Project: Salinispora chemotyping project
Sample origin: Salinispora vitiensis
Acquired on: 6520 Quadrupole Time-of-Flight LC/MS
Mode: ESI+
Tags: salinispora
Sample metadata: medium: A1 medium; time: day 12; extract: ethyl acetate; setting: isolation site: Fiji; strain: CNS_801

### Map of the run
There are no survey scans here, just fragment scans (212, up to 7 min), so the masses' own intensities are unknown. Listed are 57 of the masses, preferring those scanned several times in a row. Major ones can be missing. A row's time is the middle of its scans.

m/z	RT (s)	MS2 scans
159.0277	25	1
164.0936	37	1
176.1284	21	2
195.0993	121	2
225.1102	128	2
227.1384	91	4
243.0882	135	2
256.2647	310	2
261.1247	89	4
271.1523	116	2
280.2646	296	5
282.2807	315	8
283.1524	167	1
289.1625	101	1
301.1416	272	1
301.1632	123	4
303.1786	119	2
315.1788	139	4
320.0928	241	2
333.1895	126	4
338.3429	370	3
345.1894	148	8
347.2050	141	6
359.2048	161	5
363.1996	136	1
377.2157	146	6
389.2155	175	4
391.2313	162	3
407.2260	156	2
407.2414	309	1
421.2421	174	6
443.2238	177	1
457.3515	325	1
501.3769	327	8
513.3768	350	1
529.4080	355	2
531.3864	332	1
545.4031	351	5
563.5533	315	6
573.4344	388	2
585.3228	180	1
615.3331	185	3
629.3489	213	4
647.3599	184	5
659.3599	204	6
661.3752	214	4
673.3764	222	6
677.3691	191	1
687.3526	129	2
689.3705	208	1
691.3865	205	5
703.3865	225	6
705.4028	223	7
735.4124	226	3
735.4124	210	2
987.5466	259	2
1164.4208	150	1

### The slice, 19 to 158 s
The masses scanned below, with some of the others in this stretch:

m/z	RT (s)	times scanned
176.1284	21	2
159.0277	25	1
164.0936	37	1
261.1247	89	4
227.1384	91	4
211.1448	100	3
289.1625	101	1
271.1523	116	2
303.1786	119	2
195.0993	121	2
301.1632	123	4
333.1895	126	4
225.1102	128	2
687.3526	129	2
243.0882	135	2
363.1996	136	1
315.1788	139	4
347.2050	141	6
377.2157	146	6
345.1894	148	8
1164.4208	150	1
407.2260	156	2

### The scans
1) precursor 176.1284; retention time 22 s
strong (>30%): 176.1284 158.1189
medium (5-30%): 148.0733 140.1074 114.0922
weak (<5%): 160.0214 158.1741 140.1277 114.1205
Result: The ion is C8H18NO3+. A better scan would help confirm this.

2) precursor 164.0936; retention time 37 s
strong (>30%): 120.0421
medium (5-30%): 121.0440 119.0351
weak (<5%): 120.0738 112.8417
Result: Likely formula C7H9N5 ([M+H]+, ion C7H10N5+). Estimated probability 0.98.
Assigned peaks: 119.0351 C5H3N4+ (loss of C2H7N); 120.0421 C5H4N4+•
Structure candidates for C7H9N5 [M+H]+, most likely first: 0.48 6-dimethylaminopurine, CN(C)c1ncnc2nc[nH]c12; 0.08 N,N-dimethylpurin-4-amine, CN(C)C12N=CN=CC1=NC=N2; 0.05 N-ethylpurin-4-amine, CCNC12N=CN=CC1=NC=N2; 0.39 not listed

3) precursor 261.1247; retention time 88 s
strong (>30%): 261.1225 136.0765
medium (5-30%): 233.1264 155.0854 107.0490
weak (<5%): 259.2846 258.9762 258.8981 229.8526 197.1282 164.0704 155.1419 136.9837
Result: Likely cyclo(tyrosyl-prolyl), O=C1NC(Cc2ccc(O)cc2)C(=O)N2CCCC12 or a close isomer (C14H16N2O3, [M+H]+). Estimated probability 0.82.
Assigned peaks: 107.0490 C7H7O+; 136.0765 C8H10NO+; 155.0854 C12H11+; 164.0704 C9H10NO2+ (loss of C5H7NO); 233.1264 C13H17N2O2+ (loss of CO); 261.1225 C14H17N2O3+ precursor

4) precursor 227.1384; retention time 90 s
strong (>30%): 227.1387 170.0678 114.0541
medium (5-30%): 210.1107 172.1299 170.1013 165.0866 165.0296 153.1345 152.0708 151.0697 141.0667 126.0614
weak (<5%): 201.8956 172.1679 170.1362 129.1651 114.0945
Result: Likely formula C11H18N2O3 ([M+H]+, ion C11H19N2O3+). A better scan would help confirm this. Estimated probability 0.79.
Assigned peaks: 114.0541 C5H8NO2+; 141.0667 C6H9N2O2+ (loss of C5H10O); 152.0708 C8H10NO2+ (loss of C3H9NO); 170.0678 C7H10N2O3+•; 210.1107 C11H16NO3+ (loss of NH3); 227.1387 C11H19N2O3+ precursor

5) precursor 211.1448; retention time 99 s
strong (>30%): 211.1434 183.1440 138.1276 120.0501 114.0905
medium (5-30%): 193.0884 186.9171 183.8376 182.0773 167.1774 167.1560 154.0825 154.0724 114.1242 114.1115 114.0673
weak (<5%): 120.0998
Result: Likely Cyclo(proline-leucine), CC(C)CC1NC(=O)C2CCCN2C1=O or a close isomer (C11H18N2O2, [M+H]+).

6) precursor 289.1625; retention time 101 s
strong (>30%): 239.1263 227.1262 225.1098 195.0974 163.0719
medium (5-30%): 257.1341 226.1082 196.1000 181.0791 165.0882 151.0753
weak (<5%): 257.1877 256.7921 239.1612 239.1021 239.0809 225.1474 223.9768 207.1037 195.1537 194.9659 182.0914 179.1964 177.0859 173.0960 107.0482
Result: Likely formula C10H20N6O4 ([M+H]+, ion C10H21N6O4+). Estimated probability 0.78. Likely class: Organooxygen compounds.
Assigned peaks: 163.0719 C5H11N2O4+; 165.0882 C8H11N3O+•; 177.0859 C6H13N2O4+; 195.0974 C7H11N6O+; 225.1098 C8H13N6O2+; 239.1263 C9H15N6O2+; 257.1341 C9H17N6O3+ (loss of CH4O)
Structure candidates for C10H20N6O4 [M+H]+, most likely first: 0.33 COCNc1nc(NCOC)nc(N(CO)COC)n1; 0.23 COCN(CO)c1nc(N)nc(N(COC)COC)n1; 0.44 not listed

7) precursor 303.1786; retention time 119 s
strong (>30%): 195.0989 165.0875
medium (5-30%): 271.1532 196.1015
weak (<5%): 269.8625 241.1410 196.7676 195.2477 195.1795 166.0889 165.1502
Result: The ion is C11H23N6O4+. Estimated probability 0.90.
Assigned peaks: 195.0989 C9H13N3O2+•

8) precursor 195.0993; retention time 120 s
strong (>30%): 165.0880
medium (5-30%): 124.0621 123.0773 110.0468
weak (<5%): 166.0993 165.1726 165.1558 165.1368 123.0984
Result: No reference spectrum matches. No confident formula. Precursor loses CH2O to 165.0880.

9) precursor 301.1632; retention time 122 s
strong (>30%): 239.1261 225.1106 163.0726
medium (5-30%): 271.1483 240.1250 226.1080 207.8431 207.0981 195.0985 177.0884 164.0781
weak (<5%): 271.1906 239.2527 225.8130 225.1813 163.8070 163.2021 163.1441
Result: Likely formula C11H20N6O4 ([M+H]+, ion C11H21N6O4+). Estimated probability 0.90.
Assigned peaks: 163.0726 C6H7N6+; 177.0884 C9H11N3O+•; 195.0985 C7H11N6O+
Structure candidates, most likely first: 0.18 COCNc1nc(N(CO)COC)nc(N(CO)COC)n1 as [M+H-H2O]+; 0.07 COCNc1nc(NC(C)=O)nc(N(COC)COC)n1 as [M+H]+; 0.06 COCN(CO)c1nc(NCO)nc(N(COC)COC)n1 as [M+H-H2O]+; 0.04 COCNc1nc(N(C)COC)nc(N(C=O)COC)n1 as [M+H]+; 0.65 not listed

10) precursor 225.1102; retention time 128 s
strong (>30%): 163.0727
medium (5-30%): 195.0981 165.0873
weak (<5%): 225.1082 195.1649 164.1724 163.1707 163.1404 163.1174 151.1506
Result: Tentatively 2-[(2,6-diaminopurin-9-yl)methoxy]ethanol, Nc1nc(N)c2ncn(COCCO)c2n1 (C8H12N6O2, [M+H]+). A better scan would help confirm this. Estimated probability 0.62.
Assigned peaks: 163.0727 C6H7N6+ (loss of C2H6O2); 165.0873 C6H9N6+ (loss of C2H4O2); 195.0981 C7H11N6O+ (loss of CH2O); 225.1082 C8H13N6O2+ precursor
Structure candidates for C8H12N6O2 [M+H]+, most likely first: 0.62 2-[(2,6-diaminopurin-9-yl)methoxy]ethanol, Nc1nc(N)c2ncn(COCCO)c2n1; 0.38 not listed

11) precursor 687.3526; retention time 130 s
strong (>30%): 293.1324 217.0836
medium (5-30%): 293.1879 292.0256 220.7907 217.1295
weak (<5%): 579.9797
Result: Likely formula C12H24N6O5 ([2M+Na]+, ion C24H48N12NaO10+). This ion alone may not settle the call. Estimated probability 0.91.

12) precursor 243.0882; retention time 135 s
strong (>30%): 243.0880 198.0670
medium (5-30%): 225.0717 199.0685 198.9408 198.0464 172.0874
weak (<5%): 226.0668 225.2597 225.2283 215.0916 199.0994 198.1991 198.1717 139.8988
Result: lumichrome, Cc1cc2nc3[nH]c(=O)[nH]c(=O)c3nc2cc1C; C12H10N4O2, [M+H]+. No standard was run. Estimated probability 0.91. Likely class: Pteridines and derivatives. A better scan would help confirm this.
Assigned peaks: 172.0874 C10H10N3+ (loss of C2HNO2); 198.0670 C11H8N3O+ (loss of CH3NO); 243.0880 C12H11N4O2+ precursor
Structure candidates for C12H10N4O2 [M+H]+, most likely first: 0.91 lumichrome, Cc1cc2nc3[nH]c(=O)[nH]c(=O)c3nc2cc1C; 0.09 not listed

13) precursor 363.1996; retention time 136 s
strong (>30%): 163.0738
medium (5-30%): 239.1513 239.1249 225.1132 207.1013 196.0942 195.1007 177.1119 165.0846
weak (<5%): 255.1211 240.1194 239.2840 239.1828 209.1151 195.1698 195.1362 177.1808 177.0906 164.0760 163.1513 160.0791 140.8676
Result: Likely formula C13H26N6O6 ([M+H]+, ion C13H27N6O6+). Estimated probability 0.91. Likely class: Organonitrogen compounds.
Assigned peaks: 239.1249 C8H19N2O6+; 239.1513 C11H19N4O2+
Structure candidates for C13H26N6O6 [M+H]+, most likely first: 0.47 COCN(CO)c1nc(N(CO)COC)nc(N(COC)COC)n1; 0.21 COCN(COC)c1nc(N(CO)CO)nc(N(COC)COC)n1; 0.03 COCN(CO)c1nc(N(COC)COC)nc(N(CO)C(C)O)n1; 0.29 not listed

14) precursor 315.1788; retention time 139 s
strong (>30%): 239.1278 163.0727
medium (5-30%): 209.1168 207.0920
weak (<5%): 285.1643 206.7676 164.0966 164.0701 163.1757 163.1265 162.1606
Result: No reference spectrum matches. No confident formula.

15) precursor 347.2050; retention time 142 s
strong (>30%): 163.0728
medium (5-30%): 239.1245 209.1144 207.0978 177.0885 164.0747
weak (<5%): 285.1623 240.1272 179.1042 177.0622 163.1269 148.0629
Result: Tentatively COCNc1nc(N(COC)COC)nc(N(COC)COC)n1 (C13H26N6O5, [M+H]+). Estimated probability 0.69. Likely class: Triazines.
Assigned peaks: 163.0728 C6H7N6+; 177.0885 C7H9N6+; 209.1144 C7H17N2O5+; 239.1245 C11H17N3O3+•
Structure candidates for C13H26N6O5 [M+H]+, most likely first: 0.69 COCNc1nc(N(COC)COC)nc(N(COC)COC)n1; 0.31 not listed

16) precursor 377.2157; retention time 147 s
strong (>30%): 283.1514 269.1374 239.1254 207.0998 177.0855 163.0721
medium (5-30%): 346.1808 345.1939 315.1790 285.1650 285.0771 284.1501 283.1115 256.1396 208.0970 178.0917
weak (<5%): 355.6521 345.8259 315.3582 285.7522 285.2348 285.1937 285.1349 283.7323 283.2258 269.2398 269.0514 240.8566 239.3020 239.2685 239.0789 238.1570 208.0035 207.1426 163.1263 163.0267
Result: COCN(CO)c1nc(N(COC)COC)nc(N(COC)COC)n1; C14H28N6O6, [M+H]+. No standard was run. Estimated probability 0.91. Likely class: Organonitrogen compounds.
Assigned peaks: 208.0970 C11H14NO3+; 239.1254 C11H17N3O3+•; 256.1396 C10H18N5O3+; 269.1374 C12H19N3O4+•; 283.1514 C11H19N6O3+; 285.1650 C11H21N6O3+ (loss of C3H8O3)
Structure candidates for C14H28N6O6 [M+H]+, most likely first: 0.91 COCN(CO)c1nc(N(COC)COC)nc(N(COC)COC)n1; 0.09 not listed

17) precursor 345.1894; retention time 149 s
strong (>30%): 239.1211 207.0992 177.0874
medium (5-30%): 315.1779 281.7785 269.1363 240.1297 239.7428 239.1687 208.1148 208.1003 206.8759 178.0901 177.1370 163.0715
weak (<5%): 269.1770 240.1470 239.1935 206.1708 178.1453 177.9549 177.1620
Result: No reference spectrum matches. No confident formula. Precursor loses CH2O to 315.1779.

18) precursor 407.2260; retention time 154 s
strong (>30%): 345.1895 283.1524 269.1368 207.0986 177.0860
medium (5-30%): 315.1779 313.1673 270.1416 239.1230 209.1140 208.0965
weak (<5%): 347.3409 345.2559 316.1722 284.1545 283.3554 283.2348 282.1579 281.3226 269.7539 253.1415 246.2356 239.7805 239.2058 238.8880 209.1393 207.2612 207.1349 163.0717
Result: Tentative composition C15H31N6O7+. Estimated probability 0.63.
Assigned peaks: 177.0860 C6H13N2O4+; 208.0965 C11H14NO3+; 239.1230 C8H19N2O6+; 283.1524 C13H21N3O4+•; 315.1779 C12H23N6O4+ (loss of C3H8O3)
Structure candidates for C15H30N6O7 [M+H]+, most likely first: 0.26 COCOCN(COC)c1nc(N(CO)COC)nc(N(COC)COC)n1; 0.74 not listed

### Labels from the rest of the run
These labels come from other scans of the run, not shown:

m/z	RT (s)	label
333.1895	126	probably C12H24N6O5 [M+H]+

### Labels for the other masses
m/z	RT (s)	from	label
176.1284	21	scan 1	probably C8H18NO3+
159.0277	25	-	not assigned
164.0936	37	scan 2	probably C7H9N5 [M+H]+
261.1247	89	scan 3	likely cyclo(tyrosyl-prolyl) or an isomer, C14H16N2O3 [M+H]+
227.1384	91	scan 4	probably C11H18N2O3 [M+H]+
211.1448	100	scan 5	likely Cyclo(proline-leucine) or an isomer, C11H18N2O2 [M+H]+
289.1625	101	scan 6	probably C10H20N6O4 [M+H]+
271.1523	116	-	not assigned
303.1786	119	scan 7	C11H23N6O4+
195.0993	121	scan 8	not assigned
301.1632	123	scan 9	probably C11H20N6O4 [M+H]+
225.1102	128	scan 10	tentatively 2-[(2,6-diaminopurin-9-yl)methoxy]ethanol, C8H12N6O2 [M+H]+
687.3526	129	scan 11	probably C12H24N6O5 [2M+Na]+
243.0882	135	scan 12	likely lumichrome, C12H10N4O2 [M+H]+
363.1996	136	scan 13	probably C13H26N6O6 [M+H]+
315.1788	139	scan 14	not assigned
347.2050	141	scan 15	tentatively COCNc1nc(N(COC)COC)nc(N(COC)COC)n1, C13H26N6O5 [M+H]+, usually a lab contaminant
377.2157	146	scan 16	COCN(CO)c1nc(N(COC)COC)nc(N(COC)COC)n1, C14H28N6O6 [M+H]+, usually a lab contaminant
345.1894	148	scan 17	not assigned
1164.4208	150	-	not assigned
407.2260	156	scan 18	tentatively C15H31N6O7+